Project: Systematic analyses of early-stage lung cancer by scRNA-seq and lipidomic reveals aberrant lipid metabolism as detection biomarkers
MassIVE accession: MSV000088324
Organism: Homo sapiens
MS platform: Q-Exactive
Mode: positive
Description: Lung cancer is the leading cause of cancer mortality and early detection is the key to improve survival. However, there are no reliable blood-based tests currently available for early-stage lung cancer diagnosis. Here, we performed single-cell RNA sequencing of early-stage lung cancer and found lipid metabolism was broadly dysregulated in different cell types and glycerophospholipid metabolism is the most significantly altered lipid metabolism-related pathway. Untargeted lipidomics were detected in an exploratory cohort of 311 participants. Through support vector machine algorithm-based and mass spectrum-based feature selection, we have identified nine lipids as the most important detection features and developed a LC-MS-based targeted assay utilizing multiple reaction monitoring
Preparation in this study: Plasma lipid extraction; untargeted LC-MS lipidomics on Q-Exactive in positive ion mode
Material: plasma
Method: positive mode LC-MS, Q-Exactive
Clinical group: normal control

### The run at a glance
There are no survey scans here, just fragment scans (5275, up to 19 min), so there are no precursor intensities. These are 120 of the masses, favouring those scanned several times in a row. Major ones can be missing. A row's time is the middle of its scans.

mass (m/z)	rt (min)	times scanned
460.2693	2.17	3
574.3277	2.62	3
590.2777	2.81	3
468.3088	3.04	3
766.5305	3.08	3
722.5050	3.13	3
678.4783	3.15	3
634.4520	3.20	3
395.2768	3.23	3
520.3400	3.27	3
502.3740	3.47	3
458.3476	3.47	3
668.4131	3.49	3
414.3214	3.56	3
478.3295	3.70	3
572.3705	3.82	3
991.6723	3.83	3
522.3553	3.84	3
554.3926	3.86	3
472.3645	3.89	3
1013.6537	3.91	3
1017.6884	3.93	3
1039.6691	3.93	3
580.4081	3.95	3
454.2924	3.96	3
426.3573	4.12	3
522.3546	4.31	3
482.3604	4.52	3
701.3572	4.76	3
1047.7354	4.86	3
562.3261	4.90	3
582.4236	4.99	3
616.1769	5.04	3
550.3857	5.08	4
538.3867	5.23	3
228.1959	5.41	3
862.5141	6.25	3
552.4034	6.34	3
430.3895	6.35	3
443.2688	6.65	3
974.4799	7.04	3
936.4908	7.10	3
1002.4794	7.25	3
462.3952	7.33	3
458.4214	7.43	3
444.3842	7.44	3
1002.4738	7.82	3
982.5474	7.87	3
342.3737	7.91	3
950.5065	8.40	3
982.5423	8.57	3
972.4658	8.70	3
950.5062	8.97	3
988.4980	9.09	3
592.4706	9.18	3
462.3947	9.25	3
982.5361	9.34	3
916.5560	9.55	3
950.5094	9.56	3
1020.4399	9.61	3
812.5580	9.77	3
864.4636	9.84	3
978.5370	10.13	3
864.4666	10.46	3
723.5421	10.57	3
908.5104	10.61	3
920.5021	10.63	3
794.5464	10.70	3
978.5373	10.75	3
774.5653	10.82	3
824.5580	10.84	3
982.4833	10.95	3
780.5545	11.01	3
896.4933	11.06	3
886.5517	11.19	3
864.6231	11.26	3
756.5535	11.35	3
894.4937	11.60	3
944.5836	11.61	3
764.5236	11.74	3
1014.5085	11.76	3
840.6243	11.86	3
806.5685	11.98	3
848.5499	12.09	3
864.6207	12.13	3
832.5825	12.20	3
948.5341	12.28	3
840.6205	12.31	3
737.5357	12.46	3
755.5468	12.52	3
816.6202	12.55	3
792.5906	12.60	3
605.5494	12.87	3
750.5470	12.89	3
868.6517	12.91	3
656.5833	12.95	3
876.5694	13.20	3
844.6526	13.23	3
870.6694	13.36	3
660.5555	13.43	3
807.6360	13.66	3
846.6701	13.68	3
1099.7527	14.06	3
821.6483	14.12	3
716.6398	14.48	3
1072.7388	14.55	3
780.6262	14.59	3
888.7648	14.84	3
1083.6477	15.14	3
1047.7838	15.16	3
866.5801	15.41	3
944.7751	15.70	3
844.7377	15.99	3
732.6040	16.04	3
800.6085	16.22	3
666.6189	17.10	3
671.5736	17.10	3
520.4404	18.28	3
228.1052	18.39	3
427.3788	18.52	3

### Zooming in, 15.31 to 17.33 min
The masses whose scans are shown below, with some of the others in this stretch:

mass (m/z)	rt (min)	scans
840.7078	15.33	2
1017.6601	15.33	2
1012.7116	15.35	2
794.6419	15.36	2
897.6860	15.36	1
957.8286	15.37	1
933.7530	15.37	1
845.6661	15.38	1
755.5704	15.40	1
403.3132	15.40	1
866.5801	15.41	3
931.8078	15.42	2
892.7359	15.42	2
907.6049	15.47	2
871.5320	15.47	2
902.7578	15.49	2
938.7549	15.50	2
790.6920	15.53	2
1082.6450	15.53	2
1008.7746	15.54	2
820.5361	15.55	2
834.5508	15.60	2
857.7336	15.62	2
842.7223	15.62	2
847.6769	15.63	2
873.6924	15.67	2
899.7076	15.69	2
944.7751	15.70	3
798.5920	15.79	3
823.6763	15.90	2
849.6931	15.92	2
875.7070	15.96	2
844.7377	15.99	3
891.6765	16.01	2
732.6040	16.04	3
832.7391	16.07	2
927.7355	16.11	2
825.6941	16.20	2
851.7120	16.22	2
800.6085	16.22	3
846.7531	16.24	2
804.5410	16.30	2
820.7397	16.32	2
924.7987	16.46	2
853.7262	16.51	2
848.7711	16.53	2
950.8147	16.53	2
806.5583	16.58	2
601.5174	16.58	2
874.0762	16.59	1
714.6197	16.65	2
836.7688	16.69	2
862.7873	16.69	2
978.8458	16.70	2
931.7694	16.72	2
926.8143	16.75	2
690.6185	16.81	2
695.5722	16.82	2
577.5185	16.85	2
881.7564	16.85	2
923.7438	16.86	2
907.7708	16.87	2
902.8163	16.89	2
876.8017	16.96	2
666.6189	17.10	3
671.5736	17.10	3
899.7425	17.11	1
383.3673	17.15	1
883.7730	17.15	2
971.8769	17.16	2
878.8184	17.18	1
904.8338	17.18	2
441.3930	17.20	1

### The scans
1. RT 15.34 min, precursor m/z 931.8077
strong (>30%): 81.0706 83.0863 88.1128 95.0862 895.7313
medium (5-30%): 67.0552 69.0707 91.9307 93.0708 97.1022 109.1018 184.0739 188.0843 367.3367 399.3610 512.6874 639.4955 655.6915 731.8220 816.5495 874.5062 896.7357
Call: Ion formula probably C57H107N2O7+. Another ion of the same compound would help confirm this.
Assigned peaks:
67.0552 C5H7+
69.0707 C5H9+
81.0706 C6H9+
83.0863 C6H11+
88.1128 C5H14N+
93.0708 C7H9+
95.0862 C7H11+
97.1022 C7H13+
109.1018 C8H13+
188.0843 C12H12O2+•
399.3610 C23H47N2O3+
639.4955 C36H67N2O7+
655.6915 C45H87N2+

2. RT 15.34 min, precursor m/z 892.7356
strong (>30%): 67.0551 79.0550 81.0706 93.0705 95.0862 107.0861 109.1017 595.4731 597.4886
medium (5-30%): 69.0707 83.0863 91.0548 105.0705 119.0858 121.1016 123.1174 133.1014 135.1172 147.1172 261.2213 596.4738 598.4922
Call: Level 3: TG 54:8 | C57H94O6 | [M+NH4]+. Only the total of carbons and double bonds is known.
Assigned peaks:
67.0551 C5H7+
69.0707 C5H9+
79.0550 C6H7+
81.0706 C6H9+
83.0863 C6H11+
91.0548 C7H7+
93.0705 C7H9+
95.0862 C7H11+
105.0705 C8H9+
107.0861 C8H11+
109.1017 C8H13+
119.0858 C9H11+
121.1016 C9H13+
123.1174 C9H15+
133.1014 C10H13+
135.1172 C10H15+
147.1172 C11H15+
261.2213 C18H29O+
595.4731 C39H63O4+
597.4886 C39H65O4+

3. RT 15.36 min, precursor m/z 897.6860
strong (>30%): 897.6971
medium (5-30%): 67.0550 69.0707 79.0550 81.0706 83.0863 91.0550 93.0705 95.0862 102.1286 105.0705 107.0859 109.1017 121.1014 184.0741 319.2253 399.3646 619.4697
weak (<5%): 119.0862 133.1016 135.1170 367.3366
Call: Appears at about the same time as scan 2, and the two masses fit one molecule, C57H94O6, as [M+NH4]+ there and [M+Na]+ here. Going by this scan only: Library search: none. No formula scored well. By mass alone: 133.1016 C10H13+, 121.1014 C9H13+, 119.0862 C9H11+, 109.1017 C8H13+, 107.0859 C8H11+, 105.0705 C8H9+, 102.1286 C6H16N+, 95.0862 C7H11+, 93.0705 C7H9+, 91.0550 C7H7+, 83.0863 C6H11+, 81.0706 C6H9+, 79.0550 C6H7+, 69.0707 C5H9+, 67.0550 C5H7+.

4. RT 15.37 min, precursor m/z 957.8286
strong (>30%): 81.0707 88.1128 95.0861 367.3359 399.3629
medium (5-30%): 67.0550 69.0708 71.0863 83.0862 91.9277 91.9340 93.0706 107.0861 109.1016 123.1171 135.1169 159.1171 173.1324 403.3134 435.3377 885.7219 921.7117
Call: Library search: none. No formula scored well. By mass alone: 123.1171 C9H15+, 109.1016 C8H13+, 107.0861 C8H11+, 95.0861 C7H11+, 93.0706 C7H9+, 88.1128 C5H14N+, 83.0862 C6H11+, 81.0707 C6H9+, 71.0863 C5H11+, 69.0708 C5H9+, 67.0550 C5H7+.

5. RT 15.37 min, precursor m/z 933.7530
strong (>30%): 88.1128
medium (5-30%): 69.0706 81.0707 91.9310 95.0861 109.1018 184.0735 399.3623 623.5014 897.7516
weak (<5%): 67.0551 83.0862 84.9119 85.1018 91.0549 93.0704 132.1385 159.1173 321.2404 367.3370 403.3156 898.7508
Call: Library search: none. No formula scored well. By mass alone: 109.1018 C8H13+, 95.0861 C7H11+, 88.1128 C5H14N+, 81.0707 C6H9+, 69.0706 C5H9+.

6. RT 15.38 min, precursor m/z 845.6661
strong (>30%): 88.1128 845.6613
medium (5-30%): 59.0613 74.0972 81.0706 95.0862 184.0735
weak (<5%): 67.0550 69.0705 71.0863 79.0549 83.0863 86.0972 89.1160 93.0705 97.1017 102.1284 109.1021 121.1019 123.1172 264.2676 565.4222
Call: Ion formula C53H90NaO6+; adduct and structure open. Another ion of the same compound would help confirm this. Much of the strong signal is not assigned to this ion.

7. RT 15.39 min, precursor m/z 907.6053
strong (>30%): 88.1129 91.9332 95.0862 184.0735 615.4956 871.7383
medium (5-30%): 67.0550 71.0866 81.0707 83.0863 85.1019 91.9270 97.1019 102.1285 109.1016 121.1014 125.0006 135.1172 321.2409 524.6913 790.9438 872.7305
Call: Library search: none. No formula scored well. By mass alone: 135.1172 C10H15+, 109.1016 C8H13+, 102.1285 C6H16N+, 97.1019 C7H13+, 95.0862 C7H11+, 88.1129 C5H14N+, 85.1019 C6H13+, 83.0863 C6H11+, 81.0707 C6H9+, 71.0866 C5H11+, 67.0550 C5H7+.

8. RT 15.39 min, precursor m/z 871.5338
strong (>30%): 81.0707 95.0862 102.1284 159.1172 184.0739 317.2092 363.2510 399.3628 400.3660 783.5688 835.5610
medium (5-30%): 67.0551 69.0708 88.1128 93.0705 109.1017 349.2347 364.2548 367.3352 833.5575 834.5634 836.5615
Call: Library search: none. No formula scored well. Precursor loses HCl to 835.5610. By mass alone: 109.1017 C8H13+, 102.1284 C6H16N+, 95.0862 C7H11+, 93.0705 C7H9+, 88.1128 C5H14N+, 81.0707 C6H9+, 69.0708 C5H9+, 67.0551 C5H7+.

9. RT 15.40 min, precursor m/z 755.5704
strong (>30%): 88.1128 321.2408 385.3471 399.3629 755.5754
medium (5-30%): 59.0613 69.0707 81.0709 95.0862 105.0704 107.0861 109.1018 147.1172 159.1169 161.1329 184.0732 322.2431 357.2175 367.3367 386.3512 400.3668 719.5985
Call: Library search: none. Candidate ion formulas, none certain: C42H80N2O7P+, score 0.13. Precursor loses HCl to 719.5985. By mass alone: 161.1329 C12H17+, 109.1018 C8H13+, 107.0861 C8H11+, 105.0704 C8H9+, 95.0862 C7H11+, 88.1128 C5H14N+, 81.0709 C6H9+, 69.0707 C5H9+, 59.0613 C2H7N2+.

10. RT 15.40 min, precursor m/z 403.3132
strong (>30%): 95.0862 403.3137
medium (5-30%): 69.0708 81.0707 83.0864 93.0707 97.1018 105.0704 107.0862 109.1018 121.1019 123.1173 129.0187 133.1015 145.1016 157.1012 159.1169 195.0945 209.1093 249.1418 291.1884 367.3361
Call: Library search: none. No formula scored well. By mass alone: 145.1016 C11H13+, 133.1015 C10H13+, 123.1173 C9H15+, 121.1019 C9H13+, 109.1018 C8H13+, 107.0862 C8H11+, 105.0704 C8H9+, 97.1018 C7H13+, 95.0862 C7H11+, 93.0707 C7H9+, 83.0864 C6H11+, 81.0707 C6H9+, 69.0708 C5H9+.

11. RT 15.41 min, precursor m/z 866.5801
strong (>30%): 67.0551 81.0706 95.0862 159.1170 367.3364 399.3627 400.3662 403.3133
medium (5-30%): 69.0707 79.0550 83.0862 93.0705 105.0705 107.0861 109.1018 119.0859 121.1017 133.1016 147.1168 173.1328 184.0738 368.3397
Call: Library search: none. No formula scored well. By mass alone: 133.1016 C10H13+, 121.1017 C9H13+, 119.0859 C9H11+, 109.1018 C8H13+, 107.0861 C8H11+, 105.0705 C8H9+, 95.0862 C7H11+, 93.0705 C7H9+, 83.0862 C6H11+, 81.0706 C6H9+, 79.0550 C6H7+, 69.0707 C5H9+, 67.0551 C5H7+.

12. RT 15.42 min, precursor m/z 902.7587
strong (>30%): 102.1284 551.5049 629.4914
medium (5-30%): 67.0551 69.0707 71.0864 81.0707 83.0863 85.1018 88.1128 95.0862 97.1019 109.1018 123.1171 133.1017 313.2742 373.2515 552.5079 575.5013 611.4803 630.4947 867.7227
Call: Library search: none. No formula scored well. By mass alone: 133.1017 C10H13+, 123.1171 C9H15+, 109.1018 C8H13+, 102.1284 C6H16N+, 97.1019 C7H13+, 95.0862 C7H11+, 88.1128 C5H14N+, 85.1018 C6H13+, 83.0863 C6H11+, 81.0707 C6H9+, 71.0864 C5H11+, 69.0707 C5H9+, 67.0551 C5H7+.

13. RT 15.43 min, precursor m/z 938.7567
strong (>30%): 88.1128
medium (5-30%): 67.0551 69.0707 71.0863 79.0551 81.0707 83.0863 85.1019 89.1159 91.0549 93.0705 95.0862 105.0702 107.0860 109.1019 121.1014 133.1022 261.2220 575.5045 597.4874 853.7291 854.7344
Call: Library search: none. No formula scored well. By mass alone: 133.1022 C10H13+, 121.1014 C9H13+, 109.1019 C8H13+, 107.0860 C8H11+, 105.0702 C8H9+, 95.0862 C7H11+, 93.0705 C7H9+, 91.0549 C7H7+, 88.1128 C5H14N+, 85.1019 C6H13+, 83.0863 C6H11+, 81.0707 C6H9+, 79.0551 C6H7+, 71.0863 C5H11+, 69.0707 C5H9+, 67.0551 C5H7+.

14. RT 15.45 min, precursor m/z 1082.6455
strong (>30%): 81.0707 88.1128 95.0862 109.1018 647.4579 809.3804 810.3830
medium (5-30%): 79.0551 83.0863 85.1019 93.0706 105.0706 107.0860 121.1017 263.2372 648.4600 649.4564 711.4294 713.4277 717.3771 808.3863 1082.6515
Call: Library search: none. No formula scored well. By mass alone: 121.1017 C9H13+, 109.1018 C8H13+, 107.0860 C8H11+, 105.0706 C8H9+, 95.0862 C7H11+, 93.0706 C7H9+, 88.1128 C5H14N+, 85.1019 C6H13+, 83.0863 C6H11+, 81.0707 C6H9+, 79.0551 C6H7+.

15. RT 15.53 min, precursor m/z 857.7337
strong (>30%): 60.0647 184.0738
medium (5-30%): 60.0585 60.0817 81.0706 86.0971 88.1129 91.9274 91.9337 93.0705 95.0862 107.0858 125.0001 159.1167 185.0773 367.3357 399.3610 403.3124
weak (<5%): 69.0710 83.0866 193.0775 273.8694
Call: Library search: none. No formula scored well. By mass alone: 107.0858 C8H11+, 95.0862 C7H11+, 93.0705 C7H9+, 88.1129 C5H14N+, 86.0971 C5H12N+, 81.0706 C6H9+, 60.0817 C3H10N+.

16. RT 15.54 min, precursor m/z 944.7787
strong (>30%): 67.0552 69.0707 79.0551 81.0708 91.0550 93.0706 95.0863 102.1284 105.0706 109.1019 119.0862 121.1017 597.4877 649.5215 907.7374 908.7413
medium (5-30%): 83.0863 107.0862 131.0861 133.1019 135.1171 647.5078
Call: Ion formula probably C61H102NO6+. Likely class: Glycerolipids. This scan alone may not settle the call.
Assigned peaks:
67.0552 C5H7+
69.0707 C5H9+
79.0551 C6H7+
81.0708 C6H9+
83.0863 C6H11+
91.0550 C7H7+
93.0706 C7H9+
95.0863 C7H11+
105.0706 C8H9+
107.0862 C8H11+
109.1019 C8H13+
119.0862 C9H11+
121.1017 C9H13+
131.0861 C10H11+
133.1019 C10H13+
135.1171 C10H15+
597.4877 C39H65O4+
647.5078 C43H67O4+
649.5215 C43H69O4+

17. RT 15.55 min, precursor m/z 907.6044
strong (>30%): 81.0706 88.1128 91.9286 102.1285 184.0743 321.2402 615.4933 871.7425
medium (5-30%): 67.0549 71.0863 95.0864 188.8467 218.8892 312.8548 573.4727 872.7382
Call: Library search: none. No formula scored well. By mass alone: 102.1285 C6H16N+, 95.0864 C7H11+, 88.1128 C5H14N+, 81.0706 C6H9+, 71.0863 C5H11+, 67.0549 C5H7+.

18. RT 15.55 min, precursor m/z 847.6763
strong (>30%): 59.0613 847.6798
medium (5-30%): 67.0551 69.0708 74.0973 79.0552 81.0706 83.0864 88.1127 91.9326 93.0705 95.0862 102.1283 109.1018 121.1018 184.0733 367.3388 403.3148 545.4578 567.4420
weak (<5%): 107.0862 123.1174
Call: Ion formula probably C53H92NaO6+.

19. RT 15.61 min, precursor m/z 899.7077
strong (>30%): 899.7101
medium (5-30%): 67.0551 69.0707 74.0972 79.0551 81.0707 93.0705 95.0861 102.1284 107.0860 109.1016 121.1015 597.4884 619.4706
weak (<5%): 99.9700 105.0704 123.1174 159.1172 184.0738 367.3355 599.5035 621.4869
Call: Ion formula probably C57H96NaO6+.
Assigned peaks:
67.0551 C5H7+
69.0707 C5H9+
79.0551 C6H7+
81.0707 C6H9+
93.0705 C7H9+
95.0861 C7H11+
105.0704 C8H9+
107.0860 C8H11+
109.1016 C8H13+
121.1015 C9H13+
123.1174 C9H15+
159.1172 C12H15+
899.7101 precursor

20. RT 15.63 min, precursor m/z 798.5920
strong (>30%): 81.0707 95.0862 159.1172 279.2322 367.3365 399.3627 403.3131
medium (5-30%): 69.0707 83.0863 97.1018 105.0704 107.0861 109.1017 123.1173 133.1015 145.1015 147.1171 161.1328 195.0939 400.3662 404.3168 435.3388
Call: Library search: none. No formula scored well. By mass alone: 133.1015 C10H13+, 123.1173 C9H15+, 109.1017 C8H13+, 107.0861 C8H11+, 105.0704 C8H9+, 97.1018 C7H13+, 95.0862 C7H11+, 83.0863 C6H11+, 81.0707 C6H9+, 69.0707 C5H9+.

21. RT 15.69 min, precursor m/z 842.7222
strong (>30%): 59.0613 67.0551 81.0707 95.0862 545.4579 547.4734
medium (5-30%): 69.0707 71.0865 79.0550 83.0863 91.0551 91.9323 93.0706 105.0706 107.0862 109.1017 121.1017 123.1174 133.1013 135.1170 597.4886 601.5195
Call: triacylglycerol; TG 50:5; C53H92O6; [M+NH4]+.
Assigned peaks:
67.0551 C5H7+
69.0707 C5H9+
71.0865 C5H11+
79.0550 C6H7+
81.0707 C6H9+
83.0863 C6H11+
91.0551 C7H7+
93.0706 C7H9+
95.0862 C7H11+
105.0706 C8H9+
107.0862 C8H11+
109.1017 C8H13+
121.1017 C9H13+
123.1174 C9H15+
133.1013 C10H13+
135.1170 C10H15+
545.4579 C35H61O4+
547.4734 C35H63O4+
597.4886 C39H65O4+
601.5195 C39H69O4+

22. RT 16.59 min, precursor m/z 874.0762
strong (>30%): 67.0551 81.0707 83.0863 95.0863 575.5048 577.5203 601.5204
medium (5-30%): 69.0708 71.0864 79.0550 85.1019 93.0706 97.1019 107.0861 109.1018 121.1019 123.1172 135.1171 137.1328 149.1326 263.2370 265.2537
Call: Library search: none. No formula scored well. By mass alone: 123.1172 C9H15+, 121.1019 C9H13+, 109.1018 C8H13+, 107.0861 C8H11+, 97.1019 C7H13+, 95.0863 C7H11+, 93.0706 C7H9+, 85.1019 C6H13+, 83.0863 C6H11+, 81.0707 C6H9+, 79.0550 C6H7+, 71.0864 C5H11+, 69.0708 C5H9+, 67.0551 C5H7+.

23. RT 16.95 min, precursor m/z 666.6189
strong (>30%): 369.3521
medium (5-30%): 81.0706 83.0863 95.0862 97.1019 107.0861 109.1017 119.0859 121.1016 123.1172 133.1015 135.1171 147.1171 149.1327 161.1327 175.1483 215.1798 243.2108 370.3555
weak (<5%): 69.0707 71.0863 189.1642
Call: Fragments are those of a cholesteryl ester. Mass fits CE 18:2, C45H76O2, as [M+NH4]+. Double-bond position and branching are not determined.
Assigned peaks:
69.0707 C5H9+
71.0863 C5H11+
81.0706 C6H9+
83.0863 C6H11+
95.0862 C7H11+
97.1019 C7H13+
107.0861 C8H11+
109.1017 C8H13+
119.0859 C9H11+
121.1016 C9H13+
123.1172 C9H15+
133.1015 C10H13+
135.1171 C10H15+
147.1171 C11H15+
149.1327 C11H17+
161.1327 C12H17+
175.1483 C13H19+
189.1642 C14H21+
215.1798 C16H23+
243.2108 C18H27+
369.3521 C27H45+

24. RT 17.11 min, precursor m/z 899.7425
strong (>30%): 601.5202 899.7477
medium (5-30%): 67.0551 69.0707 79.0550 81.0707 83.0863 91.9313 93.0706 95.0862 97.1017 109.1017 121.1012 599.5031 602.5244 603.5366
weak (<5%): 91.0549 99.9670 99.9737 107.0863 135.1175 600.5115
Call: Ion formula probably C55H104KO6+.
Assigned peaks:
67.0551 C5H7+
69.0707 C5H9+
79.0550 C6H7+
81.0707 C6H9+
83.0863 C6H11+
91.0549 C7H7+
93.0706 C7H9+
95.0862 C7H11+
97.1017 C7H13+
107.0863 C8H11+
109.1017 C8H13+
121.1012 C9H13+
135.1175 C10H15+
601.5202 C39H69O4+
603.5366 C39H71O4+
899.7477 precursor

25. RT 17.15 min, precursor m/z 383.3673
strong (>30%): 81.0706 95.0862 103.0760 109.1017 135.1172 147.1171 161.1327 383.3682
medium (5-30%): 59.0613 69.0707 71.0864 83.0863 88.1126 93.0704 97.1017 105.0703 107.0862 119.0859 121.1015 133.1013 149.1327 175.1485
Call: Ion formula C28H47+; adduct and structure open. Likely class: Steroids and steroid derivatives. This scan alone may not settle the call.
Assigned peaks:
69.0707 C5H9+
71.0864 C5H11+
81.0706 C6H9+
83.0863 C6H11+
93.0704 C7H9+
95.0862 C7H11+
97.1017 C7H13+
105.0703 C8H9+
107.0862 C8H11+
109.1017 C8H13+
119.0859 C9H11+
121.1015 C9H13+
133.1013 C10H13+
135.1172 C10H15+
147.1171 C11H15+
149.1327 C11H17+
161.1327 C12H17+
175.1485 C13H19+
383.3682 precursor
Chance of each structure:
23% Campesterol, CC(C)C(C)CCC(C)C1CCC2C3CC=C4CC(O)CCC4(C)C3CCC12C as [M+H-H2O]+
3% 6alpha-hydroxycampestanol, CC(C)C(C)CCC(C)C1CCC2C3CC(O)C4CC(O)CCC4(C)C3CCC12C as [M+H-2H2O]+
74% something else

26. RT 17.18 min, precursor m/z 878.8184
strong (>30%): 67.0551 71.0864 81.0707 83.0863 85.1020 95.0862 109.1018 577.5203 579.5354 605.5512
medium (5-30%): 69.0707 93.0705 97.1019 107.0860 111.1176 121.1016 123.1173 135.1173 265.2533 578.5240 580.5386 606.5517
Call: Level 3: TG 52:1 | C55H104O6 | [M+NH4]+.
Assigned peaks:
67.0551 C5H7+
69.0707 C5H9+
71.0864 C5H11+
81.0707 C6H9+
83.0863 C6H11+
85.1020 C6H13+
93.0705 C7H9+
95.0862 C7H11+
97.1019 C7H13+
107.0860 C8H11+
109.1018 C8H13+
111.1176 C8H15+
121.1016 C9H13+
123.1173 C9H15+
135.1173 C10H15+
265.2533 C18H33O+
577.5203 C37H69O4+
579.5354 C37H71O4+
605.5512 C39H73O4+

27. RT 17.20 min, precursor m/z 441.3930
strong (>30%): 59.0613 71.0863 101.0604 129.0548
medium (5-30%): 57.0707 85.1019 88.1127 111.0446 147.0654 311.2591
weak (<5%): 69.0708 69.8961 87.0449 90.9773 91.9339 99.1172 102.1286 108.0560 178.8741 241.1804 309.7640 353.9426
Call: C27H53O4+; most likely C27H52O4 as [M+H]+. No structure assigned. Likely class: Fatty Acyls.
Assigned peaks:
57.0707 C4H9+
71.0863 C5H11+
85.1019 C6H13+
101.0604 C5H9O2+
111.0446 C6H7O2+
129.0548 C6H9O3+
147.0654 C6H11O4+
241.1804 C14H25O3+
311.2591 C19H35O3+
Chance of each structure for C27H52O4 [M+H]+:
14% CCCCCCCCCCCCCOC(=O)CCCCC(=O)OCCCCCCCC (in silico)
86% something else

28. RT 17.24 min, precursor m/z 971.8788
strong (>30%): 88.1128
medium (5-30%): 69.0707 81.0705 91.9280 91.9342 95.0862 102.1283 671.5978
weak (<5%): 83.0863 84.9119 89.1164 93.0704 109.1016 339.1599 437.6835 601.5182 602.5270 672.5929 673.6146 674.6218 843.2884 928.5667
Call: Ion formula C62H116NO6+; adduct and structure open. Likely class: Glycerolipids. What was isolated is the M+1 isotope of that ion.

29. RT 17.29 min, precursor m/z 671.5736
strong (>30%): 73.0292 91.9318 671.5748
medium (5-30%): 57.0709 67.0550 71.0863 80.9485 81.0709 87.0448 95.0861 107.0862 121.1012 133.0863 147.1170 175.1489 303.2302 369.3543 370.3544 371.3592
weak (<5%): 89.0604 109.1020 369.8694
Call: This mass peaks at the same time as that of scan 23, and together they fit one molecule, C45H76O2, as [M+NH4]+ there and [M+Na]+ here. The ion is then C45H76NaO2+.

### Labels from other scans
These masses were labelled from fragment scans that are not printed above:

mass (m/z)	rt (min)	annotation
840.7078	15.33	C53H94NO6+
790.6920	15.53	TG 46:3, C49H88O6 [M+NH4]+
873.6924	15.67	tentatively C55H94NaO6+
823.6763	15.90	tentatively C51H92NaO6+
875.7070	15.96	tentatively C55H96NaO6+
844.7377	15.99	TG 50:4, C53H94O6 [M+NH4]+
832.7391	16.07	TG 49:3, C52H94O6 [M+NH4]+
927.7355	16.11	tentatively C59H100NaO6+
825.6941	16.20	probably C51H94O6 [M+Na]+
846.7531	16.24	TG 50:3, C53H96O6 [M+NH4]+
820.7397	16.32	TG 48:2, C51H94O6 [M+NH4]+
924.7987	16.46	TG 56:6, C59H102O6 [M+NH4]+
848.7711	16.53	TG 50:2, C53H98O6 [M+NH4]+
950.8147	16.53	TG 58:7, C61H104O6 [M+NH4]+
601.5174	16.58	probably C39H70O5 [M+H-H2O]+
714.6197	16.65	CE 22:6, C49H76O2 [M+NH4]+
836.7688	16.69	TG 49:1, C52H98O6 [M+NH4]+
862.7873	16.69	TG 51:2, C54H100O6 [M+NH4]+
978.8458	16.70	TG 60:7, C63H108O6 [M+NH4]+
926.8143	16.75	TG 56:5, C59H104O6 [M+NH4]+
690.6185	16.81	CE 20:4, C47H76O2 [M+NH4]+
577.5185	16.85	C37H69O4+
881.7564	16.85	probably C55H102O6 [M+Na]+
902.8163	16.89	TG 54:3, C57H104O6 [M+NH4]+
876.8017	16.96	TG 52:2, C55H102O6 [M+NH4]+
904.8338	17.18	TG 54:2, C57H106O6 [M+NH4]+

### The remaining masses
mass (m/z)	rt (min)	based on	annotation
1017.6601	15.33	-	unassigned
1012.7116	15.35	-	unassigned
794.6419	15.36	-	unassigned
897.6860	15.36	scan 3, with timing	probably [M+Na]+ of the molecule that gives 892.7359 (TG 54:8)
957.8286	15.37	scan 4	unassigned
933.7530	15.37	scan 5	unassigned
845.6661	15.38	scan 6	probably C53H90NaO6+ (the spectrum may be mixed)
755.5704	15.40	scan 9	unassigned
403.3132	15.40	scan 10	unassigned
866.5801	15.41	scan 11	unassigned
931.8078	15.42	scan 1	tentatively C57H107N2O7+
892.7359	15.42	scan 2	TG 54:8, C57H94O6 [M+NH4]+
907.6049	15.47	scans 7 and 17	unassigned
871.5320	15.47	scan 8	unassigned
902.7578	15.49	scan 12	unassigned
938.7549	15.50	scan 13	unassigned
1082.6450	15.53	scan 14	unassigned
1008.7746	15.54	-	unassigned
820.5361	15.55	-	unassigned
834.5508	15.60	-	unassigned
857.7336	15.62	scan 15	unassigned
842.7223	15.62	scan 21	TG 50:5, C53H92O6 [M+NH4]+
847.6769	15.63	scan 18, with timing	probably [M+Na]+ of the molecule that gives 842.7223 (TG 50:5)
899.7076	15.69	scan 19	tentatively C57H96NaO6+
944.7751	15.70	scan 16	tentatively C61H102NO6+
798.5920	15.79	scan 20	unassigned
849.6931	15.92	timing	probably [M+Na]+ of the molecule that gives 844.7377 (TG 50:4)
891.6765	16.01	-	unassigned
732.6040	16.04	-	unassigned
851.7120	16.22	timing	probably [M+Na]+ of the molecule that gives 846.7531 (TG 50:3)
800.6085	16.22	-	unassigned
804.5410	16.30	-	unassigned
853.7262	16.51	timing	probably [M+Na]+ of the molecule that gives 848.7711 (TG 50:2)
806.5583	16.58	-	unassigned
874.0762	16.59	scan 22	unassigned
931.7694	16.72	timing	probably [M+Na]+ of the molecule that gives 926.8143 (TG 56:5)
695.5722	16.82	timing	probably [M+Na]+ of the molecule that gives 690.6185 (CE 20:4)
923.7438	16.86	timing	probably [M+K]+ of the molecule that gives 902.8163 (TG 54:3)
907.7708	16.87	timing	probably [M+Na]+ of the molecule that gives 902.8163 (TG 54:3)
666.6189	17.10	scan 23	CE 18:2, C45H76O2 [M+NH4]+
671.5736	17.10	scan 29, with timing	probably [M+Na]+ of the molecule that gives 666.6189 (CE 18:2)
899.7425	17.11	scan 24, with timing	probably [M+K]+ of the molecule that gives 878.8184 (TG 52:1)
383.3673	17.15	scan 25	probably C28H47+
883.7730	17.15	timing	probably [M+Na]+ of the molecule that gives 878.8184 (TG 52:1)
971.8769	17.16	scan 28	perhaps an isotope peak of C62H116NO6+
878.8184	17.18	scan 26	TG 52:1, C55H104O6 [M+NH4]+
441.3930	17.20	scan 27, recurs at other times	probably C27H52O4 [M+H]+ (perhaps background, or a peak's tail)

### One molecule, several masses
- At 15.42 min, 2 masses probably come from one molecule, TG 54:8 (C57H94O6): 892.7359 [M+NH4]+ and 897.6860 [M+Na]+.
- At 15.62 min, 2 masses probably come from one molecule, TG 50:5 (C53H92O6): 842.7223 [M+NH4]+ and 847.6769 [M+Na]+.
- At 15.99 min, 2 masses probably come from one molecule, TG 50:4 (C53H94O6): 844.7377 [M+NH4]+ and 849.6931 [M+Na]+.
- At 16.24 min, 2 masses probably come from one molecule, TG 50:3 (C53H96O6): 846.7531 [M+NH4]+ and 851.7120 [M+Na]+.
- At 16.53 min, 2 masses probably come from one molecule, TG 50:2 (C53H98O6): 848.7711 [M+NH4]+ and 853.7262 [M+Na]+.
- At 16.75 min, 2 masses probably come from one molecule, TG 56:5 (C59H104O6): 926.8143 [M+NH4]+ and 931.7694 [M+Na]+.
- At 16.81 min, 2 masses probably come from one molecule, CE 20:4 (C47H76O2): 690.6185 [M+NH4]+ and 695.5722 [M+Na]+.
- At 16.89 min, 3 masses probably come from one molecule, TG 54:3 (C57H104O6): 902.8163 [M+NH4]+, 907.7708 [M+Na]+ and 923.7438 [M+K]+.
- At 17.10 min, 2 masses probably come from one molecule, CE 18:2 (C45H76O2): 666.6189 [M+NH4]+ and 671.5736 [M+Na]+.
- At 17.18 min, 3 masses probably come from one molecule, TG 52:1 (C55H104O6): 878.8184 [M+NH4]+, 883.7730 [M+Na]+ and 899.7425 [M+K]+.